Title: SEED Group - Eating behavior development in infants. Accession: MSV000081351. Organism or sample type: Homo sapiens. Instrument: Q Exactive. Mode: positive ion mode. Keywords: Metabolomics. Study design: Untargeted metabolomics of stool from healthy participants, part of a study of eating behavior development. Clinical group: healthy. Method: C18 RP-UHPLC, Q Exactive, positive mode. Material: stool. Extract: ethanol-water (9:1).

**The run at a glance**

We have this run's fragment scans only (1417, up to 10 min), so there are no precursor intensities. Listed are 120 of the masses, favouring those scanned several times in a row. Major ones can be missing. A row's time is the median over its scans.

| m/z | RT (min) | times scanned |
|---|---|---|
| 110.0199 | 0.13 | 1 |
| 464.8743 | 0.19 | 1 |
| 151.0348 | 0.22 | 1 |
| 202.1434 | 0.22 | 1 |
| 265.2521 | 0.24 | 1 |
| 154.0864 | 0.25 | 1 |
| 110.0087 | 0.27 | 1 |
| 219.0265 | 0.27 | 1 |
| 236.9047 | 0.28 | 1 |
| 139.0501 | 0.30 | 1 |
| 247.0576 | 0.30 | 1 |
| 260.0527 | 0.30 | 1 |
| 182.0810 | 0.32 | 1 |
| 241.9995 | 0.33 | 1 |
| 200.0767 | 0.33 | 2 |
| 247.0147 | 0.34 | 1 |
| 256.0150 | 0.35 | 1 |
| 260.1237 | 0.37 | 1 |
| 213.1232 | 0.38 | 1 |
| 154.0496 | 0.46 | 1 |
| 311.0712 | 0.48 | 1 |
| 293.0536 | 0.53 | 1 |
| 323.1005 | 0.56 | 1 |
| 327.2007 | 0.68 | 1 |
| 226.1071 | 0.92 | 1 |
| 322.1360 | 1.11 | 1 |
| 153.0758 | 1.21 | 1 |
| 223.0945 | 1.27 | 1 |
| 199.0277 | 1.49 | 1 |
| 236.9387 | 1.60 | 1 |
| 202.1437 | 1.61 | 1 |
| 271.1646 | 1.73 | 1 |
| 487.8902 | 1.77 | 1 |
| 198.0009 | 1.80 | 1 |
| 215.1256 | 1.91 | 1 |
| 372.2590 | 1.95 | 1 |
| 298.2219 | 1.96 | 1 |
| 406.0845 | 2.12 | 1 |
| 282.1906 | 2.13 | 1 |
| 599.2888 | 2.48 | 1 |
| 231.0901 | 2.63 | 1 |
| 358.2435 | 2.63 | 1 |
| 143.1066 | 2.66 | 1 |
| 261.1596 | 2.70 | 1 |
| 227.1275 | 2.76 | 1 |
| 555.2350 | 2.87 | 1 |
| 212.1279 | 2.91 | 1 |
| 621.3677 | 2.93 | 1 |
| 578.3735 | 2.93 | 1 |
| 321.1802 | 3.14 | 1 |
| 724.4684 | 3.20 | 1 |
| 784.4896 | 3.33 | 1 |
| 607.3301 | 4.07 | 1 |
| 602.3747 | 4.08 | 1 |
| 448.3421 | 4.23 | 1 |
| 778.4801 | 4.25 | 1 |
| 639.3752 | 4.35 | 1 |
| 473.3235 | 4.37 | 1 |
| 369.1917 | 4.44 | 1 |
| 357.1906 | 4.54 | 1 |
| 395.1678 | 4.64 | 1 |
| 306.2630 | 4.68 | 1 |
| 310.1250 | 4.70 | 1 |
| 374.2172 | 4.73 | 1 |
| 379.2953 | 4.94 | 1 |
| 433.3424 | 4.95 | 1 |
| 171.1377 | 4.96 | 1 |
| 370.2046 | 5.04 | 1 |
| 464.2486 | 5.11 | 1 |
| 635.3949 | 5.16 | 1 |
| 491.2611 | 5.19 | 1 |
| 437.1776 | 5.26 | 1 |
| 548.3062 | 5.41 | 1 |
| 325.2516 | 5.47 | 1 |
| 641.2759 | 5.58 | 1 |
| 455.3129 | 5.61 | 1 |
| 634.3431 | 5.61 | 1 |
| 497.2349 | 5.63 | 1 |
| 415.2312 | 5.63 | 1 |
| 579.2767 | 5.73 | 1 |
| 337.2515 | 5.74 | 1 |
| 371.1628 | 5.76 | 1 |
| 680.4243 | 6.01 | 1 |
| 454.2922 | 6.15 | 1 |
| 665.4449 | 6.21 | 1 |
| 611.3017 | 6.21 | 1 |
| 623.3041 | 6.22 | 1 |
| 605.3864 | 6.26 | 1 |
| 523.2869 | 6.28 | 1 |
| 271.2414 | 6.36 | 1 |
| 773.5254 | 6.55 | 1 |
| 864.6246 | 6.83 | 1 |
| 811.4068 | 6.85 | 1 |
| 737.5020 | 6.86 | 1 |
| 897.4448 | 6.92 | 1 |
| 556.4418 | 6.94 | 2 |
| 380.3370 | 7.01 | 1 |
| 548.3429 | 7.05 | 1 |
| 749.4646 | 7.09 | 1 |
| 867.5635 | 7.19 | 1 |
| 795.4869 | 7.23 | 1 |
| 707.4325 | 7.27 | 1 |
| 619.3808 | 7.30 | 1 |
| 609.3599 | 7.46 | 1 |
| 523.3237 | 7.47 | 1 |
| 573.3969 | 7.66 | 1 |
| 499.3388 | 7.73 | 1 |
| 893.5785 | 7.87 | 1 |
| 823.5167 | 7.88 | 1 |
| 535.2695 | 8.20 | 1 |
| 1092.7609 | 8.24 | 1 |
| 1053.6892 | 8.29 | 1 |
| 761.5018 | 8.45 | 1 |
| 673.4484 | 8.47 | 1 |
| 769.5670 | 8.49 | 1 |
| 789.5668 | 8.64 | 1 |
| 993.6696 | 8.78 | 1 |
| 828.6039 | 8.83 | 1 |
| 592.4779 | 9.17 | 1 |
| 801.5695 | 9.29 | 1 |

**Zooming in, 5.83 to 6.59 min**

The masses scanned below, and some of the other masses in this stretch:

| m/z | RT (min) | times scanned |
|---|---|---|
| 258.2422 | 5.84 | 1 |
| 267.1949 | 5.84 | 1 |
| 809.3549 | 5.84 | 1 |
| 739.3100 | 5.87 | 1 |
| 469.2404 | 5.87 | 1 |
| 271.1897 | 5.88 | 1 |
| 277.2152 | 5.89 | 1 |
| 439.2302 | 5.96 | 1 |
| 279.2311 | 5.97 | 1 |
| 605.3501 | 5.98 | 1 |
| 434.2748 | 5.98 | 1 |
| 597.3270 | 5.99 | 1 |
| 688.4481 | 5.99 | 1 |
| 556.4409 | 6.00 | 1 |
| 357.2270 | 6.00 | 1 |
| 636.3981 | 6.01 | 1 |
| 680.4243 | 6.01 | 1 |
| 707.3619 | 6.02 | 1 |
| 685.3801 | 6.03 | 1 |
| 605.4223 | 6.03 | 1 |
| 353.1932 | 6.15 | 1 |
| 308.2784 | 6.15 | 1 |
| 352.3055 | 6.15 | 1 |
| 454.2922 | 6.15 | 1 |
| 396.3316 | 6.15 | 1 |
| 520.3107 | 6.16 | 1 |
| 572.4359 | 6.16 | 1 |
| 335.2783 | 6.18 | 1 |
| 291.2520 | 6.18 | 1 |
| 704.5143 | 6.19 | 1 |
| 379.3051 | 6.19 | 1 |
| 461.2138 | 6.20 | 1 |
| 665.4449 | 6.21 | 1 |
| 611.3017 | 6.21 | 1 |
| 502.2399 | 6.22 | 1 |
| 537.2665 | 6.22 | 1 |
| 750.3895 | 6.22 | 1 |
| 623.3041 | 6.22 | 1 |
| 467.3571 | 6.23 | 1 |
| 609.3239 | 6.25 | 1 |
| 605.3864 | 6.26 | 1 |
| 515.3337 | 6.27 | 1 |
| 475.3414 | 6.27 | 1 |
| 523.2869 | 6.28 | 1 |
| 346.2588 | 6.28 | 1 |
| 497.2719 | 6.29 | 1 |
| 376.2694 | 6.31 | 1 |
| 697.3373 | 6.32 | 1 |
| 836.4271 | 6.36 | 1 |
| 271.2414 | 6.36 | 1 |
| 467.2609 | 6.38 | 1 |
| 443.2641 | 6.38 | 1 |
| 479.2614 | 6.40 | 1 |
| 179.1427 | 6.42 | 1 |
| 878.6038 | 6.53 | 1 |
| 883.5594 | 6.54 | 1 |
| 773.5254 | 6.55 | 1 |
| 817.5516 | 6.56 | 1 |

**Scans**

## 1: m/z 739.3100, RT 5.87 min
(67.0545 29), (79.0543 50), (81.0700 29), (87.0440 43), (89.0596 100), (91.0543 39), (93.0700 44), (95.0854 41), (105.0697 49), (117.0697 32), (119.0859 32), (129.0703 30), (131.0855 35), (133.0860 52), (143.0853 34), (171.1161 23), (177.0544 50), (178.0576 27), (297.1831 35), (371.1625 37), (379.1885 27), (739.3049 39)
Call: The ion is best explained as C24H56N2O21P+.
Peak assignments: m/z 739.3049 precursor | m/z 371.1625 C18H28O6P+ | m/z 297.1831 C13H30O5P+ | m/z 177.0544 C10H9O3+ | m/z 171.1161 C13H15+ | m/z 143.0853 C11H11+ | m/z 131.0855 C10H11+ | m/z 129.0703 C10H9+ | m/z 119.0859 C9H11+ | m/z 117.0697 C9H9+ | m/z 105.0697 C8H9+ | m/z 95.0854 C7H11+ | m/z 93.0700 C7H9+ | m/z 91.0543 C7H7+ | m/z 89.0596 C4H9O2+ | m/z 87.0440 C4H7O2+ | m/z 81.0700 C6H9+ | m/z 79.0543 C6H7+ | m/z 67.0545 C5H7+

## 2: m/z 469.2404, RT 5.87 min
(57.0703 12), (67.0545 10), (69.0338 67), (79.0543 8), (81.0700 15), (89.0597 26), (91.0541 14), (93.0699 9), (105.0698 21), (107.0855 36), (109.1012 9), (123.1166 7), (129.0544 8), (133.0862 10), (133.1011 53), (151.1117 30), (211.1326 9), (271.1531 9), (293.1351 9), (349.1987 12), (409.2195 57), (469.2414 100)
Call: C22H38NaO9+; most likely C22H38O9 as [M+Na]+. No structure assigned. (p = 0.96).
Peak assignments: m/z 469.2414 precursor | m/z 409.2195 C20H34NaO7+ (loss of C2H4O2) | m/z 349.1987 C18H30NaO5+ | m/z 293.1351 C14H22NaO5+ | m/z 271.1531 C14H23O5+ | m/z 211.1326 C12H19O3+ | m/z 151.1117 C10H15O+ | m/z 129.0544 C6H9O3+ | m/z 123.1166 C9H15+ | m/z 109.1012 C8H13+ | m/z 107.0855 C8H11+ | m/z 105.0698 C8H9+ | m/z 93.0699 C7H9+ | m/z 91.0541 C7H7+ | m/z 89.0597 C4H9O2+ | m/z 81.0700 C6H9+ | m/z 79.0543 C6H7+ | m/z 69.0338 C4H5O+ | m/z 67.0545 C5H7+ | m/z 57.0703 C4H9+

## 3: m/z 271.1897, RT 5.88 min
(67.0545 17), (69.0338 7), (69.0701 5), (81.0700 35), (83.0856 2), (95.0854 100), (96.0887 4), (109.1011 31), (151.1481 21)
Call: C15H27O4+; most likely C15H26O4 as [M+H]+. No structure assigned. (p = 0.90).
Peak assignments: m/z 151.1481 C11H19+ | m/z 109.1011 C8H13+ | m/z 95.0854 C7H11+ | m/z 81.0700 C6H9+ | m/z 69.0701 C5H9+ | m/z 69.0338 C4H5O+ | m/z 67.0545 C5H7+

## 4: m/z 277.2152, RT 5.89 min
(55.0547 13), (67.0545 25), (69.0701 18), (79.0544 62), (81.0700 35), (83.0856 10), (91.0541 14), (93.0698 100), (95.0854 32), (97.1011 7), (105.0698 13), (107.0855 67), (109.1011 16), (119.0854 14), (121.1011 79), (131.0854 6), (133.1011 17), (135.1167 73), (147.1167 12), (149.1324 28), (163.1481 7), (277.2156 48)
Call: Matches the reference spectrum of FA 18:3;O: C18H30O3, ion [M+H-H2O]+. The places of the oxygens and of any double bond are not determined.
Peak assignments: m/z 277.2156 precursor | m/z 163.1481 C12H19+ | m/z 149.1324 C11H17+ | m/z 147.1167 C11H15+ | m/z 135.1167 C10H15+ | m/z 131.0854 C10H11+ | m/z 121.1011 C9H13+ | m/z 119.0854 C9H11+ | m/z 109.1011 C8H13+ | m/z 107.0855 C8H11+ | m/z 105.0698 C8H9+ | m/z 97.1011 C7H13+ | m/z 95.0854 C7H11+ | m/z 93.0698 C7H9+ | m/z 91.0541 C7H7+ | m/z 83.0856 C6H11+ | m/z 81.0700 C6H9+ | m/z 79.0544 C6H7+ | m/z 69.0701 C5H9+ | m/z 67.0545 C5H7+ | m/z 55.0547 C4H7+

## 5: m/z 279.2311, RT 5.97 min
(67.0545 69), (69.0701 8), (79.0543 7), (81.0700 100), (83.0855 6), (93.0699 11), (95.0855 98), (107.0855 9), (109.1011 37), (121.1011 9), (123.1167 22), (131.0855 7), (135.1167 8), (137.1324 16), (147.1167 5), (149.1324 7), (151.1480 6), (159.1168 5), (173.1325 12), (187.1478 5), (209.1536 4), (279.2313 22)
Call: Ion formula C18H31O2+; adduct and structure open. (p = 1.00). Likely class: Fatty Acyls.
Peak assignments: m/z 279.2313 precursor | m/z 209.1536 C13H21O2+ (loss of C5H10) | m/z 151.1480 C11H19+ | m/z 149.1324 C11H17+ | m/z 147.1167 C11H15+ | m/z 137.1324 C10H17+ | m/z 135.1167 C10H15+ | m/z 131.0855 C10H11+ | m/z 123.1167 C9H15+ | m/z 121.1011 C9H13+ | m/z 109.1011 C8H13+ | m/z 107.0855 C8H11+ | m/z 95.0855 C7H11+ | m/z 93.0699 C7H9+ | m/z 83.0855 C6H11+ | m/z 81.0700 C6H9+ | m/z 79.0543 C6H7+ | m/z 69.0701 C5H9+ | m/z 67.0545 C5H7+

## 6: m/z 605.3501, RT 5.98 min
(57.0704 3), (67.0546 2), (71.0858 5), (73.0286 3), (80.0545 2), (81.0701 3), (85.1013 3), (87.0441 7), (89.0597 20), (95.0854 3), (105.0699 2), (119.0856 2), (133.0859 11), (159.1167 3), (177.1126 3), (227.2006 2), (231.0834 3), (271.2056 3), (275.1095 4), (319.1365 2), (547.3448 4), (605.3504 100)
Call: C28H54NaO12+; most likely C28H54O12 as [M+Na]+. No structure assigned. (p = 0.93).
Chance of each structure for C28H54O12 [M+Na]+: CCCCCCCCCC(=O)OCCOCCOCCOCCOCCOCCOCCOCCOCC(=O)O: 43% | something else: 57%
Peak assignments: m/z 605.3504 precursor | m/z 319.1365 C12H24NaO8+ | m/z 275.1095 C10H20NaO7+ | m/z 271.2056 C19H27O+ | m/z 231.0834 C8H16NaO6+ | m/z 227.2006 C14H27O2+ | m/z 177.1126 C8H17O4+ | m/z 159.1167 C12H15+ | m/z 119.0856 C9H11+ | m/z 105.0699 C8H9+ | m/z 95.0854 C7H11+ | m/z 89.0597 C4H9O2+ | m/z 87.0441 C4H7O2+ | m/z 85.1013 C6H13+ | m/z 81.0701 C6H9+ | m/z 73.0286 C3H5O2+ | m/z 71.0858 C5H11+ | m/z 67.0546 C5H7+ | m/z 57.0704 C4H9+

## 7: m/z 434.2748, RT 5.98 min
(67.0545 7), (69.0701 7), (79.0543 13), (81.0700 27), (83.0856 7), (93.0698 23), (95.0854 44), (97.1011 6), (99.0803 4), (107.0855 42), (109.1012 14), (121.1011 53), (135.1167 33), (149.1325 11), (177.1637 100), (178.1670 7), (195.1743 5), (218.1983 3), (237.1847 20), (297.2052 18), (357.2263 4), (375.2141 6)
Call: C21H40NO8+; most likely C21H36O8 as [M+NH4]+. No structure assigned. (p = 1.00).
Peak assignments: m/z 297.2052 C17H29O4+ | m/z 237.1847 C15H25O2+ | m/z 195.1743 C13H23O+ | m/z 177.1637 C13H21+ | m/z 149.1325 C11H17+ | m/z 135.1167 C10H15+ | m/z 121.1011 C9H13+ | m/z 109.1012 C8H13+ | m/z 107.0855 C8H11+ | m/z 97.1011 C7H13+ | m/z 95.0854 C7H11+ | m/z 93.0698 C7H9+ | m/z 83.0856 C6H11+ | m/z 81.0700 C6H9+ | m/z 79.0543 C6H7+ | m/z 69.0701 C5H9+ | m/z 67.0545 C5H7+

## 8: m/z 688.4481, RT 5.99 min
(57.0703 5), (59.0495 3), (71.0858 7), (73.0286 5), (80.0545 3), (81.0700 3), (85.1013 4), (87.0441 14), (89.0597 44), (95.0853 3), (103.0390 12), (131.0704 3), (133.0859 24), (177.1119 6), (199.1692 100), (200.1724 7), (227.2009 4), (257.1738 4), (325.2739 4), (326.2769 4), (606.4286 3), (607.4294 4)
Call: C32H66NO14+; most likely C32H62O14 as [M+NH4]+. No structure assigned. (p = 0.96). Likely class: Carboxylic acids and derivatives.
Chance of each structure for C32H62O14 [M+NH4]+: CCCCCCCCCC(=O)OCCOCCOCCOCCOCCOCCOCCOCCOCCOCCOCC(=O)O: 50% | CCCCCCCCCC(=O)OCCOC(=O)COCCOCCOCCOCCOCCOCCOCCOCCOCCO (in silico): 5% | something else: 45%
Peak assignments: m/z 199.1692 C12H23O2+ | m/z 177.1119 C8H17O4+ | m/z 103.0390 C4H7O3+ | m/z 89.0597 C4H9O2+ | m/z 87.0441 C4H7O2+ | m/z 73.0286 C3H5O2+ | m/z 71.0858 C5H11+ | m/z 57.0703 C4H9+

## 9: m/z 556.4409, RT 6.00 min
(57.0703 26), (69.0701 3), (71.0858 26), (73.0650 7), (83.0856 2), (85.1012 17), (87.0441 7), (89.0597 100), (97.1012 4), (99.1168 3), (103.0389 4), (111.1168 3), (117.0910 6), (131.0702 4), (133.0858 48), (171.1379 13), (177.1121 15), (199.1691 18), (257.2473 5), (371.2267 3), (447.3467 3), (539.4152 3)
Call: [M+NH4]+ of C28H58O9; probably Octaethylene glycol monododecyl ether, CCCCCCCCCCCCOCCOCCOCCOCCOCCOCCOCCOCCO or a near isomer. (p = 0.73).
Peak assignments: m/z 257.2473 C16H33O2+ | m/z 199.1691 C12H23O2+ | m/z 177.1121 C8H17O4+ | m/z 171.1379 C10H19O2+ | m/z 131.0702 C6H11O3+ | m/z 117.0910 C6H13O2+ | m/z 97.1012 C7H13+ | m/z 89.0597 C4H9O2+ | m/z 87.0441 C4H7O2+ | m/z 85.1012 C6H13+ | m/z 73.0650 C4H9O+ | m/z 71.0858 C5H11+ | m/z 57.0703 C4H9+

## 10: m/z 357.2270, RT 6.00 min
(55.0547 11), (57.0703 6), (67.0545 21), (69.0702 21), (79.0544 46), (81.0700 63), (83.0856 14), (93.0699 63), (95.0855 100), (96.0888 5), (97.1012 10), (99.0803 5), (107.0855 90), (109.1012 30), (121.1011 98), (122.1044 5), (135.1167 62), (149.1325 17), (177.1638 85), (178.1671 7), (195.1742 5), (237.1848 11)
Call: C19H33O6+; most likely C19H32O6 as [M+H]+. No structure assigned. (p = 0.98).
Peak assignments: m/z 237.1848 C15H25O2+ | m/z 195.1742 C13H23O+ | m/z 177.1638 C13H21+ | m/z 149.1325 C11H17+ | m/z 135.1167 C10H15+ | m/z 121.1011 C9H13+ | m/z 109.1012 C8H13+ | m/z 107.0855 C8H11+ | m/z 99.0803 C6H11O+ | m/z 97.1012 C7H13+ | m/z 95.0855 C7H11+ | m/z 93.0699 C7H9+ | m/z 83.0856 C6H11+ | m/z 81.0700 C6H9+ | m/z 79.0544 C6H7+ | m/z 69.0702 C5H9+ | m/z 67.0545 C5H7+ | m/z 57.0703 C4H9+ | m/z 55.0547 C4H7+

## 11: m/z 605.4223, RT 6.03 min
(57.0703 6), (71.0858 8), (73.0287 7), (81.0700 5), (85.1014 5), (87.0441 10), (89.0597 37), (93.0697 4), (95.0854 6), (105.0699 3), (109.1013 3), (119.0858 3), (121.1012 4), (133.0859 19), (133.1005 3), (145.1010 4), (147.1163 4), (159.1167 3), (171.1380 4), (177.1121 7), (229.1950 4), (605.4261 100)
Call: Tentatively Polidocanol, CCCCCCCCCCCCOCCOCCOCCOCCOCCOCCOCCOCCOCCO or a related isomer (C30H62O10, [M+Na]+). This ion alone may not settle the call. (p = 0.66).
Peak assignments: m/z 605.4261 precursor | m/z 229.1950 C17H25+ | m/z 177.1121 C8H17O4+ | m/z 171.1380 C10H19O2+ | m/z 159.1167 C12H15+ | m/z 147.1163 C11H15+ | m/z 145.1010 C11H13+ | m/z 121.1012 C9H13+ | m/z 119.0858 C9H11+ | m/z 109.1013 C8H13+ | m/z 105.0699 C8H9+ | m/z 95.0854 C7H11+ | m/z 93.0697 C7H9+ | m/z 89.0597 C4H9O2+ | m/z 87.0441 C4H7O2+ | m/z 85.1014 C6H13+ | m/z 81.0700 C6H9+ | m/z 73.0287 C3H5O2+ | m/z 71.0858 C5H11+ | m/z 57.0703 C4H9+

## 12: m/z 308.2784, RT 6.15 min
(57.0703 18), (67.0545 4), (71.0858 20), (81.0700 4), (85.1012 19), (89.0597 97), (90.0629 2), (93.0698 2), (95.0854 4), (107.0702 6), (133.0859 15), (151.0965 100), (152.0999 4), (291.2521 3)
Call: C16H38NO4+; most likely C16H34O4 as [M+NH4]+. No structure assigned. (p = 0.96). Likely class: Organooxygen compounds.
Chance of each structure for C16H34O4 [M+NH4]+: 2-[2-(2-decoxyethoxy)ethoxy]ethanol, CCCCCCCCCCOCCOCCOCCO: 49% | 2-[2-[2-(8-methylnonoxy)ethoxy]ethoxy]ethanol, CC(C)CCCCCCCOCCOCCOCCO: 14% | 2-[2-[2-(3-methylnonoxy)ethoxy]ethoxy]ethanol, CCCCCCC(C)CCOCCOCCOCCO: 6% | 2-[2-[2-(7-methylnonoxy)ethoxy]ethoxy]ethanol, CCC(C)CCCCCCOCCOCCOCCO: 4% | something else: 27%
Peak assignments: m/z 151.0965 C6H15O4+ | m/z 107.0702 C4H11O3+ | m/z 85.1012 C6H13+ | m/z 71.0858 C5H11+ | m/z 67.0545 C5H7+ | m/z 57.0703 C4H9+

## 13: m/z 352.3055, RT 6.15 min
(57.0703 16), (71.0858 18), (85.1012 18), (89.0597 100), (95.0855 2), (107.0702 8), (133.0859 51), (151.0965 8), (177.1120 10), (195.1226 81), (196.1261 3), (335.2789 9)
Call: C18H42NO5+; most likely C18H38O5 as [M+NH4]+. No structure assigned. (p = 0.96). Likely class: Organooxygen compounds.
Chance of each structure for C18H38O5 [M+NH4]+: 2-[2-[2-(2-decoxyethoxy)ethoxy]ethoxy]ethanol, CCCCCCCCCCOCCOCCOCCOCCO: 37% | 2-[2-[2-[2-(8-methylnonoxy)ethoxy]ethoxy]ethoxy]ethanol, CC(C)CCCCCCCOCCOCCOCCOCCO: 5% | something else: 58%
Peak assignments: m/z 335.2789 C18H39O5+ (loss of NH3) | m/z 195.1226 C8H19O5+ | m/z 151.0965 C6H15O4+ | m/z 107.0702 C4H11O3+ | m/z 85.1012 C6H13+ | m/z 71.0858 C5H11+ | m/z 57.0703 C4H9+

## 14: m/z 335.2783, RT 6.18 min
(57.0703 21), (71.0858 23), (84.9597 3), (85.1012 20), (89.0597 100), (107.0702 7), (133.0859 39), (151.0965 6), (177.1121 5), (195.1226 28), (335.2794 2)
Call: Comes out with scan 13, and the two masses fit one molecule, C18H38O5, as [M+NH4]+ there and [M+H]+ here. Tentatively 2-[2-[2-(2-decoxyethoxy)ethoxy]ethoxy]ethanol, CCCCCCCCCCOCCOCCOCCOCCO or a related isomer (C18H38O5, [M+H]+). (p = 0.70). Likely class: Organooxygen compounds.
Peak assignments: m/z 335.2794 precursor | m/z 195.1226 C8H19O5+ | m/z 151.0965 C6H15O4+ | m/z 107.0702 C4H11O3+ | m/z 85.1012 C6H13+ | m/z 71.0858 C5H11+ | m/z 57.0703 C4H9+

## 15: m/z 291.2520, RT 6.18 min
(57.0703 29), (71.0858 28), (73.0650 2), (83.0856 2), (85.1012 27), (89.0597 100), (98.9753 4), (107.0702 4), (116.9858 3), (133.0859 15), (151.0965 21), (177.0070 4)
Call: Appears at about the same time as scan 12, and together they fit one molecule, C16H34O4, as [M+NH4]+ there and [M+H]+ here. Tentatively 2-[2-(2-decoxyethoxy)ethoxy]ethanol, CCCCCCCCCCOCCOCCOCCO or a related isomer (C16H34O4, [M+H]+). (p = 0.70). Likely class: Organooxygen compounds.
Peak assignments: m/z 151.0965 C6H15O4+ | m/z 107.0702 C4H11O3+ | m/z 85.1012 C6H13+ | m/z 71.0858 C5H11+ | m/z 57.0703 C4H9+

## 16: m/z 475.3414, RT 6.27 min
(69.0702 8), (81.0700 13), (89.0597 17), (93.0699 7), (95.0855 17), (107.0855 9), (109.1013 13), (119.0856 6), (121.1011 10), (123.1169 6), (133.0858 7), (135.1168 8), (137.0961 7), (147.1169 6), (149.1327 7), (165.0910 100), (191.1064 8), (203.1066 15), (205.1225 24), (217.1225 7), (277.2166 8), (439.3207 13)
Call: Ion formula C29H47O5+; adduct and structure open. (p = 0.99). Likely class: Prenol lipids.
Peak assignments: m/z 439.3207 C29H43O3+ (loss of 2 H2O) | m/z 277.2166 C18H29O2+ | m/z 217.1225 C14H17O2+ | m/z 205.1225 C13H17O2+ | m/z 203.1066 C13H15O2+ | m/z 191.1064 C12H15O2+ | m/z 165.0910 C10H13O2+ | m/z 149.1327 C11H17+ | m/z 147.1169 C11H15+ | m/z 137.0961 C9H13O+ | m/z 135.1168 C10H15+ | m/z 123.1169 C9H15+ | m/z 121.1011 C9H13+ | m/z 119.0856 C9H11+ | m/z 109.1013 C8H13+ | m/z 107.0855 C8H11+ | m/z 95.0855 C7H11+ | m/z 93.0699 C7H9+ | m/z 81.0700 C6H9+ | m/z 69.0702 C5H9+

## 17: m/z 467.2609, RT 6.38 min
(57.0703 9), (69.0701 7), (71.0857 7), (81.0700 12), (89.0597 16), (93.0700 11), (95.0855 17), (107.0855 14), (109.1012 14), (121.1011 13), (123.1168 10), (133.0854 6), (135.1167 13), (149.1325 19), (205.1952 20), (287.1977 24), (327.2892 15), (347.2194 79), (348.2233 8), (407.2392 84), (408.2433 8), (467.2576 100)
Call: Ranked ion formulas (unconfirmed): C23H40NaO8+ 0.14; C20H39N2O10+ 0.09. Losses from the precursor: C2H4O2 to 407.2392, C6H12O6 to 287.1977. Fragments with one fitting formula: 149.1325 C11H17+, 135.1167 C10H15+, 123.1168 C9H15+, 121.1011 C9H13+, 109.1012 C8H13+, 107.0855 C8H11+, 95.0855 C7H11+, 93.0700 C7H9+, 89.0597 C4H9O2+, 81.0700 C6H9+, 71.0857 C5H11+, 69.0701 C5H9+, 57.0703 C4H9+.

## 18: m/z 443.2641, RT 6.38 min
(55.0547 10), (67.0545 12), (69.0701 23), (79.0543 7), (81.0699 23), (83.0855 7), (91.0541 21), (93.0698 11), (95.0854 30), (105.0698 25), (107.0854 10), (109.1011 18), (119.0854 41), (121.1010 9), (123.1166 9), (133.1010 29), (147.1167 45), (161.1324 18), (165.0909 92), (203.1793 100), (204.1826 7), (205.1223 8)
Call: C23H39O8+; most likely C23H38O8 as [M+H]+. No structure assigned. (p = 0.77).
Chance of each structure for C23H38O8 [M+H]+: Cochliobolin E, CC(=O)OCC1C2C(COC3OC(CO)C(O)C(O)C3O)=C(C)C1(C)CCC2C(C)C: 20% | something else: 80%
Peak assignments: m/z 205.1223 C13H17O2+ | m/z 203.1793 C15H23+ | m/z 165.0909 C10H13O2+ | m/z 161.1324 C12H17+ | m/z 147.1167 C11H15+ | m/z 123.1166 C9H15+ | m/z 121.1010 C9H13+ | m/z 119.0854 C9H11+ | m/z 109.1011 C8H13+ | m/z 107.0854 C8H11+ | m/z 105.0698 C8H9+ | m/z 95.0854 C7H11+ | m/z 93.0698 C7H9+ | m/z 91.0541 C7H7+ | m/z 83.0855 C6H11+ | m/z 81.0699 C6H9+ | m/z 79.0543 C6H7+ | m/z 69.0701 C5H9+ | m/z 67.0545 C5H7+ | m/z 55.0547 C4H7+

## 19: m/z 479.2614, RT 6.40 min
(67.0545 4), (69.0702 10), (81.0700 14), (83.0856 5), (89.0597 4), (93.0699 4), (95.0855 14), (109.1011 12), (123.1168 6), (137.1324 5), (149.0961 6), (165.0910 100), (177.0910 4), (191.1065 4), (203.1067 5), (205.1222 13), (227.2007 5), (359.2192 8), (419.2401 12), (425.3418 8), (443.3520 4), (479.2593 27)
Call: C24H40NaO8+; most likely C24H40O8 as [M+Na]+. No structure assigned. (p = 0.88).
Peak assignments: m/z 479.2593 precursor | m/z 419.2401 C22H36NaO6+ (loss of C2H4O2) | m/z 359.2192 C20H32NaO4+ | m/z 227.2007 C14H27O2+ | m/z 205.1222 C13H17O2+ | m/z 203.1067 C13H15O2+ | m/z 191.1065 C12H15O2+ | m/z 177.0910 C11H13O2+ | m/z 165.0910 C10H13O2+ | m/z 149.0961 C10H13O+ | m/z 137.1324 C10H17+ | m/z 123.1168 C9H15+ | m/z 109.1011 C8H13+ | m/z 95.0855 C7H11+ | m/z 89.0597 C4H9O2+ | m/z 83.0856 C6H11+ | m/z 81.0700 C6H9+ | m/z 69.0702 C5H9+ | m/z 67.0545 C5H7+

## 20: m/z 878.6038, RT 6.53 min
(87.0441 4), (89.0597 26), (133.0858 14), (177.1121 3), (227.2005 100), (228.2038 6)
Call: [M+NH4]+ of C42H84O17; probably CCCCCCCCCCCC(=O)OCCOCCOCCOCCOCCOCCOCCOCCOCCOCCOCCOCCOCCOCCOCCO or a near isomer. (p = 0.75).
Peak assignments: m/z 227.2005 C14H27O2+ | m/z 89.0597 C4H9O2+ | m/z 87.0441 C4H7O2+

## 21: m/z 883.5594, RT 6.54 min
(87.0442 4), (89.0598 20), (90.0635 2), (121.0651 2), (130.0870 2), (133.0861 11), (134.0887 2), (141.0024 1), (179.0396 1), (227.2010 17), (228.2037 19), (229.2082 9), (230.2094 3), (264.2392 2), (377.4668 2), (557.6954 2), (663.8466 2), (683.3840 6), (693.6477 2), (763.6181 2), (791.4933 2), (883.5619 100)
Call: Appears at about the same time as scan 20, and the two masses fit one molecule, C42H84O17, as [M+NH4]+ there and [M+Na]+ here. [M+Na]+ of C42H84O17; probably CCCCCCCCCCCC(=O)OCCOCCOCCOCCOCCOCCOCCOCCOCCOCCOCCOCCOCCOCCOCCO or a near isomer. (p = 0.71). Likely class: Fatty Acyls. This ion alone may not settle the call.
Peak assignments: m/z 883.5619 precursor | m/z 683.3840 C30H60NaO15+ | m/z 227.2010 C14H27O2+ | m/z 121.0651 C8H9O+ | m/z 89.0598 C4H9O2+ | m/z 87.0442 C4H7O2+

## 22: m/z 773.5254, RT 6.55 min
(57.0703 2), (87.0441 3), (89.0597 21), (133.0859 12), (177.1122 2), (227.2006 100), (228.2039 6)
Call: [M+H]+ of C38H76O15; probably CCCCCCCCCCCC(=O)OCCOCCOCCOCCOCCOCCOCCOCCOCCOCCOCCOCCOCCO or a near isomer. (p = 0.73).
Peak assignments: m/z 227.2006 C14H27O2+ | m/z 89.0597 C4H9O2+

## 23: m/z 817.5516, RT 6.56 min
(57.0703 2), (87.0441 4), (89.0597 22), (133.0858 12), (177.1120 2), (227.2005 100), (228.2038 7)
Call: Tentatively CCCCCCCCCCCC(=O)OCCOCCOCCOCCOCCOCCOCCOCCOCCOCCOCCOCCOCCOCCO or a related isomer (C40H80O16, [M+H]+). (p = 0.66).
Peak assignments: m/z 227.2005 C14H27O2+ | m/z 89.0597 C4H9O2+

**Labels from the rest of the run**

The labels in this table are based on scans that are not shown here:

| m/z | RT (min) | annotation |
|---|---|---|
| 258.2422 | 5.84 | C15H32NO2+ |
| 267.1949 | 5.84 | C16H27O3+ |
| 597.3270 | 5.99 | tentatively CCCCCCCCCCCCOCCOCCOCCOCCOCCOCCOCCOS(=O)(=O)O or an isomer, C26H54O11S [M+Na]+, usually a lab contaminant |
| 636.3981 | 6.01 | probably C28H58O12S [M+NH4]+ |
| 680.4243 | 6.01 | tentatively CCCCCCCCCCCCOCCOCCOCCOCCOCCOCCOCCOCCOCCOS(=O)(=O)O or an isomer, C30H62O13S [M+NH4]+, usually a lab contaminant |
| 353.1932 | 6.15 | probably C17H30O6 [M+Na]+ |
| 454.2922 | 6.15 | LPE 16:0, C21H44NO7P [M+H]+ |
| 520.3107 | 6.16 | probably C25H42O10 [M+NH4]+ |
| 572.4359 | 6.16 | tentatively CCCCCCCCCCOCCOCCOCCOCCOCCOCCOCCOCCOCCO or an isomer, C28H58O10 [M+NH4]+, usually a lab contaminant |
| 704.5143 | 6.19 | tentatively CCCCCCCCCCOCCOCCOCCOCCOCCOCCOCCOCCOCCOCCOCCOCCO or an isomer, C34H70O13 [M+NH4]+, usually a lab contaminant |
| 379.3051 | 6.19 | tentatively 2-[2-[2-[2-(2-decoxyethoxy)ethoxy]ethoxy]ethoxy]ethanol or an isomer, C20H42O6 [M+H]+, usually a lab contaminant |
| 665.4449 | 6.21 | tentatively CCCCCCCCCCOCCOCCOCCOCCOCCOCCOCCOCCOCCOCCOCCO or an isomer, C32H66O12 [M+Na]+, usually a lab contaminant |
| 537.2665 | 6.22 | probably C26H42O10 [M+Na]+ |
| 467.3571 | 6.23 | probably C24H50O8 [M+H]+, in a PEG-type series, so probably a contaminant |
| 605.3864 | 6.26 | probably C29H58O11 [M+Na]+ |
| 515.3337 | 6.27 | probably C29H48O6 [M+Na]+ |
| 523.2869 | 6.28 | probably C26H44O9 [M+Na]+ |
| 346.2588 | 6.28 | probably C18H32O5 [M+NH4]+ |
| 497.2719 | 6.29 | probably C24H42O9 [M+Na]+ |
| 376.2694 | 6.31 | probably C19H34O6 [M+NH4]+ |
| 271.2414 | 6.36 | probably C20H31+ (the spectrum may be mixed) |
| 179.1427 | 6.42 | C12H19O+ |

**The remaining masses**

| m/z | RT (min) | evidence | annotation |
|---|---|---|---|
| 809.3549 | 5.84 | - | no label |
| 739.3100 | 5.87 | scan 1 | C24H56N2O21P+ |
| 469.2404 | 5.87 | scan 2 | probably C22H38O9 [M+Na]+ |
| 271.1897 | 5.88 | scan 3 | probably C15H26O4 [M+H]+ |
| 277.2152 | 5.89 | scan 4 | putatively FA 18:3;O, C18H30O3 [M+H-H2O]+ |
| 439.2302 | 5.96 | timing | probably [M+Na]+ of the molecule that gives 434.2748 (C21H36O8) |
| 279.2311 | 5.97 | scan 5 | C18H31O2+ |
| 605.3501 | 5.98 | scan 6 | probably C28H54O12 [M+Na]+ |
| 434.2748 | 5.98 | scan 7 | probably C21H36O8 [M+NH4]+ |
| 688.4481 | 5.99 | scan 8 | probably C32H62O14 [M+NH4]+ |
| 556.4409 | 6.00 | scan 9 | likely Octaethylene glycol monododecyl ether or an isomer, C28H58O9 [M+NH4]+, usually a lab contaminant |
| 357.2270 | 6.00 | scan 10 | probably C19H32O6 [M+H]+ |
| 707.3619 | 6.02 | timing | probably [M+2Na-H]+ of the molecule that gives 680.4243 (C30H62O13S), usually a lab contaminant |
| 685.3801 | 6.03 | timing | probably [M+Na]+ of the molecule that gives 680.4243 (C30H62O13S), usually a lab contaminant |
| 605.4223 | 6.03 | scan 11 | tentatively Polidocanol or an isomer, C30H62O10 [M+Na]+, usually a lab contaminant |
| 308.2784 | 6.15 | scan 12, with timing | probably [M+NH4]+ of the molecule that gives 291.2520 (tentatively 2-[2-(2-decoxyethoxy)ethoxy]ethanol or an isomer), usually a lab contaminant |
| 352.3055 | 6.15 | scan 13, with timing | probably [M+NH4]+ of the molecule that gives 335.2783 (C18H38O5), usually a lab contaminant |
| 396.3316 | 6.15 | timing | probably [M+NH4]+ of the molecule that gives 379.3051 (C20H42O6), usually a lab contaminant |
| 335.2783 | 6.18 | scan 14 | tentatively 2-[2-[2-(2-decoxyethoxy)ethoxy]ethoxy]ethanol or an isomer, C18H38O5 [M+H]+, usually a lab contaminant |
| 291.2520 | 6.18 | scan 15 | tentatively 2-[2-(2-decoxyethoxy)ethoxy]ethanol or an isomer, C16H34O4 [M+H]+, usually a lab contaminant |
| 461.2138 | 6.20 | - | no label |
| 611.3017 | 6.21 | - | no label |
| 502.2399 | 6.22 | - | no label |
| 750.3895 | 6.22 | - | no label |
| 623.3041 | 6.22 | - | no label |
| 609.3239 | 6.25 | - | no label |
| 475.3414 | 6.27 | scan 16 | C29H47O5+ |
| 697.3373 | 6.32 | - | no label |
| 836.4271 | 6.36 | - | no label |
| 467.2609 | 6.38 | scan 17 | no label |
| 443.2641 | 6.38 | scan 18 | probably C23H38O8 [M+H]+ |
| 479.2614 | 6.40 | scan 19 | probably C24H40O8 [M+Na]+ |
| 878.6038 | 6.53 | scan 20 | likely CCCCCCCCCCCC(=O)OCCOCCOCCOCCOCCOCCOCCOCCOCCOCCOCCOCCOCCOCCOCCO or an isomer, C42H84O17 [M+NH4]+, usually a lab contaminant |
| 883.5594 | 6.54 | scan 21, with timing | probably [M+Na]+ of the molecule that gives 878.6038 (C42H84O17), usually a lab contaminant |
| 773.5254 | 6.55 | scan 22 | likely CCCCCCCCCCCC(=O)OCCOCCOCCOCCOCCOCCOCCOCCOCCOCCOCCOCCOCCO or an isomer, C38H76O15 [M+H]+, usually a lab contaminant |
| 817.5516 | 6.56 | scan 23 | tentatively CCCCCCCCCCCC(=O)OCCOCCOCCOCCOCCOCCOCCOCCOCCOCCOCCOCCOCCOCCO or an isomer, C40H80O16 [M+H]+, usually a lab contaminant |

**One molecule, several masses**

- At 5.98 min, 2 masses probably come from one molecule, C21H36O8: 434.2748 [M+NH4]+ and 439.2302 [M+Na]+.
- At 6.01 min, 3 masses probably come from one molecule, tentatively CCCCCCCCCCCCOCCOCCOCCOCCOCCOCCOCCOCCOCCOS(=O)(=O)O or an isomer (C30H62O13S), usually a lab contaminant: 680.4243 [M+NH4]+, 685.3801 [M+Na]+ and 707.3619 [M+2Na-H]+.
- At 6.18 min, 2 masses probably come from one molecule, tentatively 2-[2-[2-(2-decoxyethoxy)ethoxy]ethoxy]ethanol or an isomer (C18H38O5), usually a lab contaminant: 335.2783 [M+H]+ and 352.3055 [M+NH4]+.
- At 6.18 min, 2 masses probably come from one molecule, tentatively 2-[2-(2-decoxyethoxy)ethoxy]ethanol or an isomer (C16H34O4), usually a lab contaminant: 291.2520 [M+H]+ and 308.2784 [M+NH4]+.
- At 6.19 min, 2 masses probably come from one molecule, tentatively 2-[2-[2-[2-(2-decoxyethoxy)ethoxy]ethoxy]ethoxy]ethanol or an isomer (C20H42O6), usually a lab contaminant: 379.3051 [M+H]+ and 396.3316 [M+NH4]+.
- At 6.53 min, 2 masses probably come from one molecule, likely CCCCCCCCCCCC(=O)OCCOCCOCCOCCOCCOCCOCCOCCOCCOCCOCCOCCOCCOCCOCCO or an isomer (C42H84O17), usually a lab contaminant: 878.6038 [M+NH4]+ and 883.5594 [M+Na]+.